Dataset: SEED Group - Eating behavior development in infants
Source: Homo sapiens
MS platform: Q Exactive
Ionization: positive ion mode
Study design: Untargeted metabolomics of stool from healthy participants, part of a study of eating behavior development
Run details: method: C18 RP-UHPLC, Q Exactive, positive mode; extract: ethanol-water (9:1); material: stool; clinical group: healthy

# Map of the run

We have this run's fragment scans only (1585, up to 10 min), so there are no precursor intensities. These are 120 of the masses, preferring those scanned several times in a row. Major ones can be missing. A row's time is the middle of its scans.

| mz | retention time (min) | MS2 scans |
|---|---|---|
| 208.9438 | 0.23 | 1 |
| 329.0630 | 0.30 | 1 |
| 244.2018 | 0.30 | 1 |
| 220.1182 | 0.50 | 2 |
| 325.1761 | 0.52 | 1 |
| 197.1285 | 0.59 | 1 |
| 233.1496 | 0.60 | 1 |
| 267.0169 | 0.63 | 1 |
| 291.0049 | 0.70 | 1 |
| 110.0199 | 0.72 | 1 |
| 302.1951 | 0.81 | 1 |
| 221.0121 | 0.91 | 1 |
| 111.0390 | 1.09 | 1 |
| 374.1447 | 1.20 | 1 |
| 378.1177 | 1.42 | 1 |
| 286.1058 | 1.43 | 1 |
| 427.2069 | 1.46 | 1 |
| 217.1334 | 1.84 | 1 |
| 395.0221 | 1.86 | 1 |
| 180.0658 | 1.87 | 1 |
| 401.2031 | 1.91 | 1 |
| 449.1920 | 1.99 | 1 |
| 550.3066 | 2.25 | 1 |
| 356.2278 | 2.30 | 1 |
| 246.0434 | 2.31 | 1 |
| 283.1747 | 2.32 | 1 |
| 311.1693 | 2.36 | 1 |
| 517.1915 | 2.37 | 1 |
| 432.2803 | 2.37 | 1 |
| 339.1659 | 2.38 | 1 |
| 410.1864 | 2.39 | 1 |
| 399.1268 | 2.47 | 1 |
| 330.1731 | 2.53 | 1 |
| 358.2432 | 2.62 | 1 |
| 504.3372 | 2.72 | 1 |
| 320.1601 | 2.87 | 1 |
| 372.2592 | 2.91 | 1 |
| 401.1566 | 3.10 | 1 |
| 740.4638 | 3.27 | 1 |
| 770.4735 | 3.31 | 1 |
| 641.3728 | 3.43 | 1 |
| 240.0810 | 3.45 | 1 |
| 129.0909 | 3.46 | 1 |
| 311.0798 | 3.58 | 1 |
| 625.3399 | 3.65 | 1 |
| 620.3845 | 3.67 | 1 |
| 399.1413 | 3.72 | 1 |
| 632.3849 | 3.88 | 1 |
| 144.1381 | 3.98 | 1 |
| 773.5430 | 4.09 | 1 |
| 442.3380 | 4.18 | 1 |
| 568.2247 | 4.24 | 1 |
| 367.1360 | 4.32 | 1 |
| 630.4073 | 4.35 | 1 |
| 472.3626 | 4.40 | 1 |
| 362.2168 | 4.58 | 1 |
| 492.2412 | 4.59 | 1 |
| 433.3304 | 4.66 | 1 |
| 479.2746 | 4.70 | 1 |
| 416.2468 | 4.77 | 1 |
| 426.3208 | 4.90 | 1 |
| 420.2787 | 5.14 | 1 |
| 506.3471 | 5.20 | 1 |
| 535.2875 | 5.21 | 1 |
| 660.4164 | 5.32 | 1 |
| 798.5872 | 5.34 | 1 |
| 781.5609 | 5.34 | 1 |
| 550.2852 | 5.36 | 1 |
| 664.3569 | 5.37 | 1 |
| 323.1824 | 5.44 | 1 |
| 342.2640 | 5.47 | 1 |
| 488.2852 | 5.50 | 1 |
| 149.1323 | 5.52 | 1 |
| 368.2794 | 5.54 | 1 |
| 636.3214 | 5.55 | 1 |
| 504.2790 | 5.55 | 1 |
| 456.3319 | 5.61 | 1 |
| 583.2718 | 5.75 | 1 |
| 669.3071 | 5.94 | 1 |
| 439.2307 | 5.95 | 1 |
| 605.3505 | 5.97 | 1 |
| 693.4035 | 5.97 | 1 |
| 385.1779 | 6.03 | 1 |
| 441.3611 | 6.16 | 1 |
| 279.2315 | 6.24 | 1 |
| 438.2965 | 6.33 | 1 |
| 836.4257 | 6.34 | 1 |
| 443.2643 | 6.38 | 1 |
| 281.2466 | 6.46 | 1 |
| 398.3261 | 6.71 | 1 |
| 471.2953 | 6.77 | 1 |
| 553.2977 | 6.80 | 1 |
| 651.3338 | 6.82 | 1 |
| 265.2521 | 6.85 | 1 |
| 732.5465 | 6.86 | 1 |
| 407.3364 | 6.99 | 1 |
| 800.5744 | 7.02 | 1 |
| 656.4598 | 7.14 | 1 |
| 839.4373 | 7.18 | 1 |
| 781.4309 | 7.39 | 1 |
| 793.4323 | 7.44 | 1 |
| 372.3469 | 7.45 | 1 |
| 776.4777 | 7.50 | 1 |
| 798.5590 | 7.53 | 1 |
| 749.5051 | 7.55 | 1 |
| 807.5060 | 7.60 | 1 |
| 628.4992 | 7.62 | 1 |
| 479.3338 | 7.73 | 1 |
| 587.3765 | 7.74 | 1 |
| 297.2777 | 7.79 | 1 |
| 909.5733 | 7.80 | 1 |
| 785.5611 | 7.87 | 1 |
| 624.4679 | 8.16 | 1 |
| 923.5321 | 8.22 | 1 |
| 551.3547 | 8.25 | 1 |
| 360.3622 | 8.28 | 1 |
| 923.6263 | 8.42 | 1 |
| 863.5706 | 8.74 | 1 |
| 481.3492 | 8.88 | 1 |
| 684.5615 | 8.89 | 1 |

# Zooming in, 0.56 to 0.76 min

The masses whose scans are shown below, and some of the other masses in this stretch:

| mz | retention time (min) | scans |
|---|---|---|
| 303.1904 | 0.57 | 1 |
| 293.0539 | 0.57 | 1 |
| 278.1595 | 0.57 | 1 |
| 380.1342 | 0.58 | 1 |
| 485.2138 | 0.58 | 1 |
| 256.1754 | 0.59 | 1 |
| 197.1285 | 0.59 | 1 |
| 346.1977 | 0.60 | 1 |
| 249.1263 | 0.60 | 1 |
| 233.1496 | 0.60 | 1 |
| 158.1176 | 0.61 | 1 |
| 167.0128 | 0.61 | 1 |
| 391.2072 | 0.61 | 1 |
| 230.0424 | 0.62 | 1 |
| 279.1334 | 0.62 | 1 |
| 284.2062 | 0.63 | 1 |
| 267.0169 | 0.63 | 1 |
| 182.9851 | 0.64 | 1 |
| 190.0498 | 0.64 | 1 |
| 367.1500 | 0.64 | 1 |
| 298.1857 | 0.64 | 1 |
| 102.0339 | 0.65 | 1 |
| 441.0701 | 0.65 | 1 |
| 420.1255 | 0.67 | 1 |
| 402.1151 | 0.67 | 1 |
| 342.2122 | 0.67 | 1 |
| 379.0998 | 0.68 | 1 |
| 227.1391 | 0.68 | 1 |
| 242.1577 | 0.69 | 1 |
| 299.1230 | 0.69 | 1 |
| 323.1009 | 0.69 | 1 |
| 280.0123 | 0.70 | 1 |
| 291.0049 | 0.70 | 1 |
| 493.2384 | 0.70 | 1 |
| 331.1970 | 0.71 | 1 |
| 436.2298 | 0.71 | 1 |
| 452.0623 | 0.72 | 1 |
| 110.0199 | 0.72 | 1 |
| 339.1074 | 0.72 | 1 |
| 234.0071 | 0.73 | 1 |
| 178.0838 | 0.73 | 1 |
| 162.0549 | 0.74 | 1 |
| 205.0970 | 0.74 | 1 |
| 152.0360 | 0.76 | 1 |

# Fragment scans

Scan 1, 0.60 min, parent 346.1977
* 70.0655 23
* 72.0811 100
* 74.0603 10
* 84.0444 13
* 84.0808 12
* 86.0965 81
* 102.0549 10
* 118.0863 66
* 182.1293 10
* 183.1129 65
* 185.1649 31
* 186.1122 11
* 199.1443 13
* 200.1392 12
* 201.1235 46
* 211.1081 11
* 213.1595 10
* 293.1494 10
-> Ion C15H28N3O6+, likely [M+H]+ of C15H27N3O6; structure open. (p = 0.98).
Annotated peaks: 293.1494 C15H21N2O4+ | 213.1595 C11H21N2O2+ | 211.1081 C10H15N2O3+ | 201.1235 C9H17N2O3+ | 200.1392 C9H18N3O2+ | 199.1443 C10H19N2O2+ | 186.1122 C9H16NO3+ | 185.1649 C10H21N2O+ | 183.1129 C9H15N2O2+ | 182.1293 C9H16N3O+ | 118.0863 C5H12NO2+ | 102.0549 C4H8NO2+ | 86.0965 C5H12N+ | 84.0808 C5H10N+ | 84.0444 C4H6NO+ | 74.0603 C3H8NO+ | 72.0811 C4H10N+ | 70.0655 C4H8N+
Ranked candidates for C15H27N3O6 [M+H]+: 0.48 Glu-Val-Val, CC(C)C(NC(=O)C(NC(=O)C(N)CCC(=O)O)C(C)C)C(=O)O | 0.05 Leu-Asp-Val, CC(C)CC(N)C(=O)NC(CC(=O)O)C(=O)NC(C(=O)O)C(C)C | 0.05 Asp-Leu-Val, CC(C)CC(NC(=O)C(N)CC(=O)O)C(=O)NC(C(=O)O)C(C)C | 0.42 not listed

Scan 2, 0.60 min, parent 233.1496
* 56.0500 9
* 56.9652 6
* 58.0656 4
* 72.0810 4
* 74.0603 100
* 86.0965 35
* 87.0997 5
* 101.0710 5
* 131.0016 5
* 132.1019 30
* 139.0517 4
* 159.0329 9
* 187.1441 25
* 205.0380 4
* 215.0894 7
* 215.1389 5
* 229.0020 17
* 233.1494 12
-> Ion C10H21N2O4+, likely [M+H]+ of C10H20N2O4; structure open. (p = 0.95). Likely class: Carboxylic acids and derivatives.
Annotated peaks: 233.1494 C10H21N2O4+ (precursor) | 215.1389 C10H19N2O3+ | 187.1441 C9H19N2O2+ | 132.1019 C6H14NO2+ | 101.0710 C4H9N2O+ | 86.0965 C5H12N+ | 74.0603 C3H8NO+ | 72.0810 C4H10N+ | 56.0500 C3H6N+

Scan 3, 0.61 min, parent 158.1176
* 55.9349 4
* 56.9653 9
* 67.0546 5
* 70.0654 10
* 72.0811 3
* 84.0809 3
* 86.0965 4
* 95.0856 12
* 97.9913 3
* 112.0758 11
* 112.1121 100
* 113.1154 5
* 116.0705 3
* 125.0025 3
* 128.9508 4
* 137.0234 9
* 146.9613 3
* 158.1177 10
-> Ion C8H16NO2+, likely [M+H]+ of C8H15NO2; structure open. (p = 0.83).
Annotated peaks: 158.1177 C8H16NO2+ (precursor) | 112.1121 C7H14N+ | 112.0758 C6H10NO+ | 95.0856 C7H11+ | 70.0654 C4H8N+ | 67.0546 C5H7+
Ranked candidates for C8H15NO2 [M+H]+: 0.47 2-aminooct-5-enoic acid, CCC=CCCC(N)C(=O)O | 0.53 not listed

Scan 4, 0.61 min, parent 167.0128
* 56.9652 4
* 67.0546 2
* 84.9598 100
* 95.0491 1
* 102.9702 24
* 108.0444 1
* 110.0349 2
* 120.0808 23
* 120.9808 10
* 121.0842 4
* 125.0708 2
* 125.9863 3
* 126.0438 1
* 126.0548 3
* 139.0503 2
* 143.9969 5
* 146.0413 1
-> Likely calcium adduct ion: CaC5H7N2O2+. (p = 0.86)

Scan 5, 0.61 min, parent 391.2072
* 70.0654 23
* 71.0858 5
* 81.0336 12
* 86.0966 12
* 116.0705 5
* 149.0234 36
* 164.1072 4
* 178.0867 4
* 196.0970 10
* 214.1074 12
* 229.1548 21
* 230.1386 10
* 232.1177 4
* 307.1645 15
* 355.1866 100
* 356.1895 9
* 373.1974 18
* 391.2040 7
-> Ion C17H31N2O8+, likely [M+H]+ of C17H30N2O8; structure open. (p = 0.95). Likely class: Carboxylic acids and derivatives.
Annotated peaks: 391.2040 C17H31N2O8+ (precursor) | 373.1974 C17H29N2O7+ | 355.1866 C17H27N2O6+ | 307.1645 C16H23N2O4+ | 232.1177 C10H18NO5+ | 230.1386 C11H20NO4+ | 229.1548 C11H21N2O3+ | 214.1074 C10H16NO4+ | 196.0970 C10H14NO3+ | 178.0867 C10H12NO2+ | 164.1072 C10H14NO+ | 149.0234 C8H5O3+ | 116.0705 C5H10NO2+ | 86.0966 C5H12N+ | 81.0336 C5H5O+ | 71.0858 C5H11+ | 70.0654 C4H8N+
Ranked candidates for C17H30N2O8 [M+H]+: 0.06 CC(C)CC(NC(=O)C1CCCN1CC(=O)C(O)C(O)C(O)CO)C(=O)O (in silico) | 0.05 CCC(C)C(NC(=O)C1CCCN1CC(=O)C(O)C(O)C(O)CO)C(=O)O (in silico) | 0.89 not listed

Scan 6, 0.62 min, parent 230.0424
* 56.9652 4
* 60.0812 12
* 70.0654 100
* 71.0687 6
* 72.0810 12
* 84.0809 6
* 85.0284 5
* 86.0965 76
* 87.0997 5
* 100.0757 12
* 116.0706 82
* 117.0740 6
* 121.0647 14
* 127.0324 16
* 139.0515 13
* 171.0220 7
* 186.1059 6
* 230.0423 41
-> Best ion formula, uncertain: C10H9NNaO4+. This ion alone may not settle the call. Some main peaks are unassigned, so the spectrum may be mixed.

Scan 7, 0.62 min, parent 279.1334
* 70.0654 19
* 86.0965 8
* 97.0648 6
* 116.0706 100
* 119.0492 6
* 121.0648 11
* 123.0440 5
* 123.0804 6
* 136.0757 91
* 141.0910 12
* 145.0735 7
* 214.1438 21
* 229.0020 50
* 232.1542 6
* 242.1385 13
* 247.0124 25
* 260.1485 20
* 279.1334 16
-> Likely tyrosyl-proline, NC(Cc1ccc(O)cc1)C(=O)N1CCCC1C(=O)O or a close isomer (C14H18N2O4, [M+H]+). (p = 0.75). Likely class: Carboxylic acids and derivatives.
Annotated peaks: 279.1334 C14H19N2O4+ (precursor) | 141.0910 C8H13O2+ | 136.0757 C8H10NO+ | 123.0804 C8H11O+ | 123.0440 C7H7O2+ | 121.0648 C8H9O+ | 119.0492 C8H7O+ | 116.0706 C5H10NO2+ | 97.0648 C6H9O+ | 86.0965 C5H12N+ | 70.0654 C4H8N+
Ranked candidates for C14H18N2O4 [M+H]+: 0.43 tyrosyl-proline, NC(Cc1ccc(O)cc1)C(=O)N1CCCC1C(=O)O | 0.57 not listed

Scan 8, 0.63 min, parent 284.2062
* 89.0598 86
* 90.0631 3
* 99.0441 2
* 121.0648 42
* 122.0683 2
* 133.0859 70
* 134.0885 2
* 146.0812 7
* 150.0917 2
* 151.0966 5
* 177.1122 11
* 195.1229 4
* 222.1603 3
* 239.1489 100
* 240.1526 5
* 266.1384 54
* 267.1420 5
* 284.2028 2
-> Tentatively 3,6,9,12,15-Pentaoxaheptadecan-1-ol, CCOCCOCCOCCOCCOCCO (C12H26O6, [M+NH4]+). (p = 0.52). Likely class: Organooxygen compounds.
Annotated peaks: 239.1489 C10H23O6+ | 195.1229 C8H19O5+ | 151.0966 C6H15O4+ | 121.0648 C8H9O+ | 89.0598 C4H9O2+
Ranked candidates for C12H26O6 [M+NH4]+: 0.52 3,6,9,12,15-Pentaoxaheptadecan-1-ol, CCOCCOCCOCCOCCOCCO | 0.48 not listed

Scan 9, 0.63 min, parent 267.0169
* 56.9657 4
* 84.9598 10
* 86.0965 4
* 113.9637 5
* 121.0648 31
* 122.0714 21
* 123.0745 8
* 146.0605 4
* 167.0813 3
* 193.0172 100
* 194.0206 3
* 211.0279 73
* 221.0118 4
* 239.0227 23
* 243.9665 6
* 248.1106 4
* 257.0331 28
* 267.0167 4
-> Likely metal adduct ion. (p = 0.52)

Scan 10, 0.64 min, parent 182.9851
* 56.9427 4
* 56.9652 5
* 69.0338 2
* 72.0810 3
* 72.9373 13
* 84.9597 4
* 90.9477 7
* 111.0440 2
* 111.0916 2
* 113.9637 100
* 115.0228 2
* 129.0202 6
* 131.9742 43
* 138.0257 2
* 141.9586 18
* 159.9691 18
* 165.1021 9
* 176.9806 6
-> Likely inorganic or metal-containing ion. (p = 0.80)

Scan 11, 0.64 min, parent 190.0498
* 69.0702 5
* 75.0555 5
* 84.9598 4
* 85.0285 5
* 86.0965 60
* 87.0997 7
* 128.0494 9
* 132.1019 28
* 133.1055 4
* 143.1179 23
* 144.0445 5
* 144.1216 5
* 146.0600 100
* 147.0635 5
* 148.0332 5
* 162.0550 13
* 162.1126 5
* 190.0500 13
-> Ion C10H8NO3+, likely [M+H]+ of C10H7NO3; structure open. (p = 0.97).
Annotated peaks: 190.0500 C10H8NO3+ (precursor) | 162.0550 C9H8NO2+ | 146.0600 C9H8NO+ | 144.0445 C9H6NO+ | 128.0494 C9H6N+ | 85.0285 C4H5O2+
Ranked candidates for C10H7NO3 [M+H]+: 0.10 O=C(O)c1ccc(O)c2ncccc12 | 0.90 not listed

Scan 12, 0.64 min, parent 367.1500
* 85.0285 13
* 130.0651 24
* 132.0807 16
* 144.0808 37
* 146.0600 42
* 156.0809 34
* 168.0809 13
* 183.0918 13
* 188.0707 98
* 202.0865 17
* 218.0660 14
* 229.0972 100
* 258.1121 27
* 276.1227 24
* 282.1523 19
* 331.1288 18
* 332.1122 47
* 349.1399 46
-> Formula C17H22N2O7, ion [M+H]+. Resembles 1-beta-D-Glucopyranosyl-L-tryptophan (NC(Cc1cn(C2OC(CO)C(O)C(O)C2O)c2ccccc12)C(=O)O) but not peak for peak; possibly an isomer.
Annotated peaks: 332.1122 C17H18NO6+ | 276.1227 C15H18NO4+ | 258.1121 C15H16NO3+ | 229.0972 C13H13N2O2+ | 218.0660 C8H12NO6+ | 202.0865 C12H12NO2+ | 188.0707 C11H10NO2+ | 183.0918 C12H11N2+ | 168.0809 C12H10N+ | 156.0809 C11H10N+ | 146.0600 C9H8NO+ | 144.0808 C10H10N+ | 132.0807 C9H10N+ | 130.0651 C9H8N+ | 85.0285 C4H5O2+

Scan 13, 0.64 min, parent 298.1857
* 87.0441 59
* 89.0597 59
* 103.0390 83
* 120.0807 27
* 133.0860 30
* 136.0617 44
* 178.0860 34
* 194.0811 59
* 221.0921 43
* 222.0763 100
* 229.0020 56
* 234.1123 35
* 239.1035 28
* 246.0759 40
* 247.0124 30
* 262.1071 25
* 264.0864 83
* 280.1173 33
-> Composition C12H28NO7+; not identified further. A better scan would help confirm this. Some main peaks are unassigned, so the spectrum may be mixed.

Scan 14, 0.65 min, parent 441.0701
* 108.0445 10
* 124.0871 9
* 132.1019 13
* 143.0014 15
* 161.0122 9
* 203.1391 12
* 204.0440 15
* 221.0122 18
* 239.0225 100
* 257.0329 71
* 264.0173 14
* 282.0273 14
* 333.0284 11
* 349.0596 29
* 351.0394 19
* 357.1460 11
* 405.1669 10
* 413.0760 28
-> Neutral losses: CO to 413.0760. By mass alone: 132.1019 C6H14NO2+, 108.0445 C6H6NO+. Formula candidates: C16H17N4O9S+ 0.21. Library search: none.

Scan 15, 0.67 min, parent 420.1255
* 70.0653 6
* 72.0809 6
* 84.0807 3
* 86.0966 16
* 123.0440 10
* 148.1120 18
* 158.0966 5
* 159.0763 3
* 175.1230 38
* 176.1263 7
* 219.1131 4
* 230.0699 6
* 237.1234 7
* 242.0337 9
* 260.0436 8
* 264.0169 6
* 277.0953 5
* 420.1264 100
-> By mass alone: 159.0763 C6H11N2O3+, 158.0966 C11H12N+, 148.1120 C10H14N+, 123.0440 C7H7O2+, 86.0966 C5H12N+, 84.0807 C5H10N+, 72.0809 C4H10N+, 70.0653 C4H8N+. No confident formula. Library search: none.

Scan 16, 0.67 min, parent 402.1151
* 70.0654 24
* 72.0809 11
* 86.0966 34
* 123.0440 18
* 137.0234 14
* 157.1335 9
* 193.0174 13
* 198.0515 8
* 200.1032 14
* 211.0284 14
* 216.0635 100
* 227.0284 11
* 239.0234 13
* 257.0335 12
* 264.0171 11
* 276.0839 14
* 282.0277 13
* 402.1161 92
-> By mass alone: 157.1335 C8H17N2O+, 123.0440 C7H7O2+, 86.0966 C5H12N+, 72.0809 C4H10N+, 70.0654 C4H8N+. No confident formula. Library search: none.

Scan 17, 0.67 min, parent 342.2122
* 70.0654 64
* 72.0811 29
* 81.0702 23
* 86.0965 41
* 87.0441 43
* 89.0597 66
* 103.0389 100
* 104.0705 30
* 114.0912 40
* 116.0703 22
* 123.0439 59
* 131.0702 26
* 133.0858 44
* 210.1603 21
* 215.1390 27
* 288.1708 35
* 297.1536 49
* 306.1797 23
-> Best ion formula, uncertain: C14H32NO8+. A better scan would help confirm this. (p = 0.75).
Annotated peaks: 297.1536 C12H25O8+ | 131.0702 C6H11O3+ | 123.0439 C7H7O2+ | 103.0389 C4H7O3+ | 89.0597 C4H9O2+ | 87.0441 C4H7O2+ | 81.0702 C6H9+

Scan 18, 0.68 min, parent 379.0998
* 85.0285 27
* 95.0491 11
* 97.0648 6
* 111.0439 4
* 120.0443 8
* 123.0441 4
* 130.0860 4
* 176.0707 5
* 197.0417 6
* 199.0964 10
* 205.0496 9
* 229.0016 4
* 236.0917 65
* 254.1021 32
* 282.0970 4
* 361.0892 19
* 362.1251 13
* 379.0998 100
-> Neutral losses: H2O to 361.0892. By mass alone: 123.0441 C7H7O2+, 111.0439 C6H7O2+, 97.0648 C6H9O+, 95.0491 C6H7O+, 85.0285 C4H5O2+. No confident formula. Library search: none.

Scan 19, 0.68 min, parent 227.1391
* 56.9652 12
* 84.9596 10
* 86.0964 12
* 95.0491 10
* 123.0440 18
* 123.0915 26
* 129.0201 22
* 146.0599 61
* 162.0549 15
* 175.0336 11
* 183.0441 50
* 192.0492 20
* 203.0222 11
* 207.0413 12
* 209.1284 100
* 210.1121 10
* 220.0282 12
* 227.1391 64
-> Best ion formula, uncertain: C11H19N2O3+. (p = 0.88).
Annotated peaks: 227.1391 C11H19N2O3+ (precursor) | 210.1121 C11H16NO3+ | 209.1284 C11H17N2O2+ | 146.0599 C9H8NO+ | 123.0915 C7H11N2+ | 123.0440 C7H7O2+ | 95.0491 C6H7O+ | 86.0964 C5H12N+

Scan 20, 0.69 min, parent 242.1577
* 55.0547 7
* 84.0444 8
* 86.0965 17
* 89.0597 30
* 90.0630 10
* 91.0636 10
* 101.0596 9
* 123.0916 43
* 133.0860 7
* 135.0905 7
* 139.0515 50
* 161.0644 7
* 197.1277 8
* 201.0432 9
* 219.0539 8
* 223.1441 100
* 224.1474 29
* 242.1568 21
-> By mass alone: 86.0965 C5H12N+, 84.0444 C4H6NO+, 55.0547 C4H7+. No confident formula. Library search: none.

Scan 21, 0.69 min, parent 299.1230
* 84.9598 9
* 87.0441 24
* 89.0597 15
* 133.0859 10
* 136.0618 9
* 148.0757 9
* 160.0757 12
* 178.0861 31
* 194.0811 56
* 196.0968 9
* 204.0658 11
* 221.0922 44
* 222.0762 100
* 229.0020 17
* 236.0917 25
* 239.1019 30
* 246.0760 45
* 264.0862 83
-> Best ion formula, uncertain: C13H19N2O6+. (p = 0.74).
Annotated peaks: 264.0862 C13H14NO5+ | 246.0760 C13H12NO4+ | 239.1019 C11H15N2O4+ | 236.0917 C12H14NO4+ | 222.0762 C11H12NO4+ | 221.0922 C11H13N2O3+ | 204.0658 C11H10NO3+ | 196.0968 C10H14NO3+ | 194.0811 C10H12NO3+ | 178.0861 C10H12NO2+ | 160.0757 C10H10NO+ | 148.0757 C9H10NO+ | 89.0597 C4H9O2+ | 87.0441 C4H7O2+
Ranked candidates for C13H15NO6 [M+NH4]+: 0.16 O=C(O)CCc1cc(O)c2n(c1=O)C(C(=O)O)CCC2 | 0.84 not listed

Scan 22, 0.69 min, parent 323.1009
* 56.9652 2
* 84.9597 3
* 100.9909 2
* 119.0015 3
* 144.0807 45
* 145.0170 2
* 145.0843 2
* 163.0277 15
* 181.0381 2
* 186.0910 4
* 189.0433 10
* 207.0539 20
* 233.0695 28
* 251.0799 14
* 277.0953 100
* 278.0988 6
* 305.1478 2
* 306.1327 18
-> Likely metal adduct ion. (p = 0.51)

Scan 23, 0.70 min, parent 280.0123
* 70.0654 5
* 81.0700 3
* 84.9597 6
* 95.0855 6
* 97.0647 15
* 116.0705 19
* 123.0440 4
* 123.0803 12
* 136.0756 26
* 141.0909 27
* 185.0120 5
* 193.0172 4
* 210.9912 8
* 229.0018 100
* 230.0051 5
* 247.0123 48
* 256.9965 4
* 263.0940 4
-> By mass alone: 97.0647 C6H9O+, 70.0654 C4H8N+. No confident formula. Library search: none.

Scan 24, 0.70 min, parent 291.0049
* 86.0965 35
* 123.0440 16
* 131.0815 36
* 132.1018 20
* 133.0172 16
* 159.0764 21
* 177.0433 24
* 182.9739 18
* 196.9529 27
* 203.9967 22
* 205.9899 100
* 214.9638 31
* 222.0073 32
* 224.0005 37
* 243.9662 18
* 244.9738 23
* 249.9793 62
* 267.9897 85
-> By mass alone: 86.0965 C5H12N+. No confident formula. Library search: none.

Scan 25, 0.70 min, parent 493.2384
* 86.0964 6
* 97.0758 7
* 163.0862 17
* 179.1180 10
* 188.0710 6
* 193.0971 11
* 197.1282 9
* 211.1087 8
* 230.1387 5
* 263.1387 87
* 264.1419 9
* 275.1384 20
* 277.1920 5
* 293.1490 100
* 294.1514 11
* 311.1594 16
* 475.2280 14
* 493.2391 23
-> Neutral losses: H2O to 475.2280. By mass alone: 97.0758 C5H9N2+, 86.0964 C5H12N+. Formula candidates: C25H37N2O6S+ 0.08. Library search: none.

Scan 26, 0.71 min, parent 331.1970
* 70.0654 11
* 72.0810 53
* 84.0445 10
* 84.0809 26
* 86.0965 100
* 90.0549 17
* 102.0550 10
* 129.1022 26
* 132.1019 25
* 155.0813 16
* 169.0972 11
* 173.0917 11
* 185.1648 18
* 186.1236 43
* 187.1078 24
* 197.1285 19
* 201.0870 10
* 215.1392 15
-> Ion C14H27N4O5+, likely [M+H]+ of C14H26N4O5; structure open. (p = 0.94).
Annotated peaks: 215.1392 C10H19N2O3+ | 201.0870 C8H13N2O4+ | 197.1285 C10H17N2O2+ | 187.1078 C8H15N2O3+ | 186.1236 C8H16N3O2+ | 185.1648 C10H21N2O+ | 173.0917 C7H13N2O3+ | 169.0972 C8H13N2O2+ | 155.0813 C7H11N2O2+ | 132.1019 C6H14NO2+ | 129.1022 C6H13N2O+ | 102.0550 C4H8NO2+ | 90.0549 C3H8NO2+ | 86.0965 C5H12N+ | 84.0809 C5H10N+ | 84.0445 C4H6NO+ | 72.0810 C4H10N+ | 70.0654 C4H8N+

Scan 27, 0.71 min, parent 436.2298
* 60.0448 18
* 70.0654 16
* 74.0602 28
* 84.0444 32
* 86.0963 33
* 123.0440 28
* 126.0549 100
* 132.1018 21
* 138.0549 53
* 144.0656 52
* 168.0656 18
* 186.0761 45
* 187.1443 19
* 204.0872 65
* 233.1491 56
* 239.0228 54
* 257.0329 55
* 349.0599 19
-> Ion C18H34N3O9+, likely [M+H]+ of C18H33N3O9; structure open. (p = 0.95). Likely class: Organooxygen compounds.
Annotated peaks: 233.1491 C10H21N2O4+ | 204.0872 C8H14NO5+ | 187.1443 C9H19N2O2+ | 186.0761 C8H12NO4+ | 168.0656 C8H10NO3+ | 144.0656 C6H10NO3+ | 138.0549 C7H8NO2+ | 132.1018 C6H14NO2+ | 126.0549 C6H8NO2+ | 123.0440 C7H7O2+ | 86.0963 C5H12N+ | 84.0444 C4H6NO+ | 74.0602 C3H8NO+ | 70.0654 C4H8N+ | 60.0448 C2H6NO+
Ranked candidates for C18H33N3O9 [M+H]+: 0.10 CC(=O)NC1C(OC(C)C(N)C(=O)NC(CC(C)C)C(=O)O)OC(CO)C(O)C1O (in silico) | 0.06 CCC(C)C(NC(=O)C(N)C(C)OC1OC(CO)C(O)C(O)C1NC(C)=O)C(=O)O (in silico) | 0.84 not listed

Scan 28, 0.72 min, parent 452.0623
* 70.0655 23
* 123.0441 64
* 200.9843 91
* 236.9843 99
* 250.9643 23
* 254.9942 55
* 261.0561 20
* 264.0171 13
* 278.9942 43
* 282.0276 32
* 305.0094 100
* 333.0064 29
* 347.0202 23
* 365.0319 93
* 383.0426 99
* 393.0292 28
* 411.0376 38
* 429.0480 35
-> By mass alone: 123.0441 C7H7O2+, 70.0655 C4H8N+. No confident formula. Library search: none.

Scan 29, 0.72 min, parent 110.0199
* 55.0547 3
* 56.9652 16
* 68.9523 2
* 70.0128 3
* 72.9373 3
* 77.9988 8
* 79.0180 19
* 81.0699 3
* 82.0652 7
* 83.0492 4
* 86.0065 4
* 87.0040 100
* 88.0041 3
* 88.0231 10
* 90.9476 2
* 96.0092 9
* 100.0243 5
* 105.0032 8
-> Likely inorganic or metal-containing ion. A better scan would help confirm this. (p = 0.89)

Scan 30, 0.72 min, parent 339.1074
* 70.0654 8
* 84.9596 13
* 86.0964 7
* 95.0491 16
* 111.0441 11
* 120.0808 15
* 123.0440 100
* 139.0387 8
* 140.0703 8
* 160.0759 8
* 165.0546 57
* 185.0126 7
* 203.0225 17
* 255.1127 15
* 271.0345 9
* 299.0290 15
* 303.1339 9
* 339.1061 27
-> By mass alone: 123.0440 C7H7O2+, 120.0808 C8H10N+, 111.0441 C6H7O2+, 95.0491 C6H7O+, 86.0964 C5H12N+, 70.0654 C4H8N+. No confident formula. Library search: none.

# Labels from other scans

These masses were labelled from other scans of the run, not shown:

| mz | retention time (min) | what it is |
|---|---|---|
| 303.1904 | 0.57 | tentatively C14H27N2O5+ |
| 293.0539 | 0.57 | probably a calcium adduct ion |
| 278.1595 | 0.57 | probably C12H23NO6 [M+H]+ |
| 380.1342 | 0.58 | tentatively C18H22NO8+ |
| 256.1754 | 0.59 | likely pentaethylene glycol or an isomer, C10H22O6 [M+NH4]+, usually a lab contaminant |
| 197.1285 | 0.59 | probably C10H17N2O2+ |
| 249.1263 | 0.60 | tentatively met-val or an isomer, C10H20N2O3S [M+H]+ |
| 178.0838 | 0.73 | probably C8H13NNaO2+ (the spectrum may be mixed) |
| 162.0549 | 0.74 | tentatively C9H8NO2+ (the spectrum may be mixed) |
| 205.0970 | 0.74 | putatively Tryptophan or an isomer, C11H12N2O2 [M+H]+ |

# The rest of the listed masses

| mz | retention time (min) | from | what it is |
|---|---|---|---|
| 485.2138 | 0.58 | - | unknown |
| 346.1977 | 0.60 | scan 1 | probably C15H27N3O6 [M+H]+ |
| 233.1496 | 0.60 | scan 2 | probably C10H20N2O4 [M+H]+ |
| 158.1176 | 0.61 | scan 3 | probably C8H15NO2 [M+H]+ |
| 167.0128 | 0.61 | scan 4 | probably a calcium adduct ion |
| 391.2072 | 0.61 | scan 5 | probably C17H30N2O8 [M+H]+ |
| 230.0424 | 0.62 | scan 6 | tentatively C10H9NNaO4+ (the spectrum may be mixed) |
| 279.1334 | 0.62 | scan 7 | likely tyrosyl-proline or an isomer, C14H18N2O4 [M+H]+ |
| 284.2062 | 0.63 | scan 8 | tentatively 3,6,9,12,15-Pentaoxaheptadecan-1-ol, C12H26O6 [M+NH4]+, usually a lab contaminant |
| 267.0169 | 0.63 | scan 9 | probably a metal adduct ion |
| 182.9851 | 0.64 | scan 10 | probably an inorganic or metal-containing ion |
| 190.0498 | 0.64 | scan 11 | probably C10H7NO3 [M+H]+ |
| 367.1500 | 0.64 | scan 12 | tentatively 1-beta-D-Glucopyranosyl-L-tryptophan or an isomer, C17H22N2O7 [M+H]+ |
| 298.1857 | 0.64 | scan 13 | probably C12H28NO7+ (the spectrum may be mixed) |
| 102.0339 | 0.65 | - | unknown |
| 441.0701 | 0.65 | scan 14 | unknown |
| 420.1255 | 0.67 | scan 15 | unknown |
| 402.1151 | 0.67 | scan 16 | unknown |
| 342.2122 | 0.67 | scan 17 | tentatively C14H32NO8+ |
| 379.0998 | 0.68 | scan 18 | unknown |
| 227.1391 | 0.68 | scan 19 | tentatively C11H19N2O3+ |
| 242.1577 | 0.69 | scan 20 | unknown |
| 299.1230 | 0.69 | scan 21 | tentatively C13H19N2O6+ |
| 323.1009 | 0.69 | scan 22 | probably a metal adduct ion |
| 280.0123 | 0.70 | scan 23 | unknown |
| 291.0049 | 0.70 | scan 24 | unknown |
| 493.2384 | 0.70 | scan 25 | unknown |
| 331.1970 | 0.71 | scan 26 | probably C14H26N4O5 [M+H]+ |
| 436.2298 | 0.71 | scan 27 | probably C18H33N3O9 [M+H]+ |
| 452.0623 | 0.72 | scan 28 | unknown |
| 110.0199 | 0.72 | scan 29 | probably an inorganic or metal-containing ion |
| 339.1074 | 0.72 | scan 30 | unknown |
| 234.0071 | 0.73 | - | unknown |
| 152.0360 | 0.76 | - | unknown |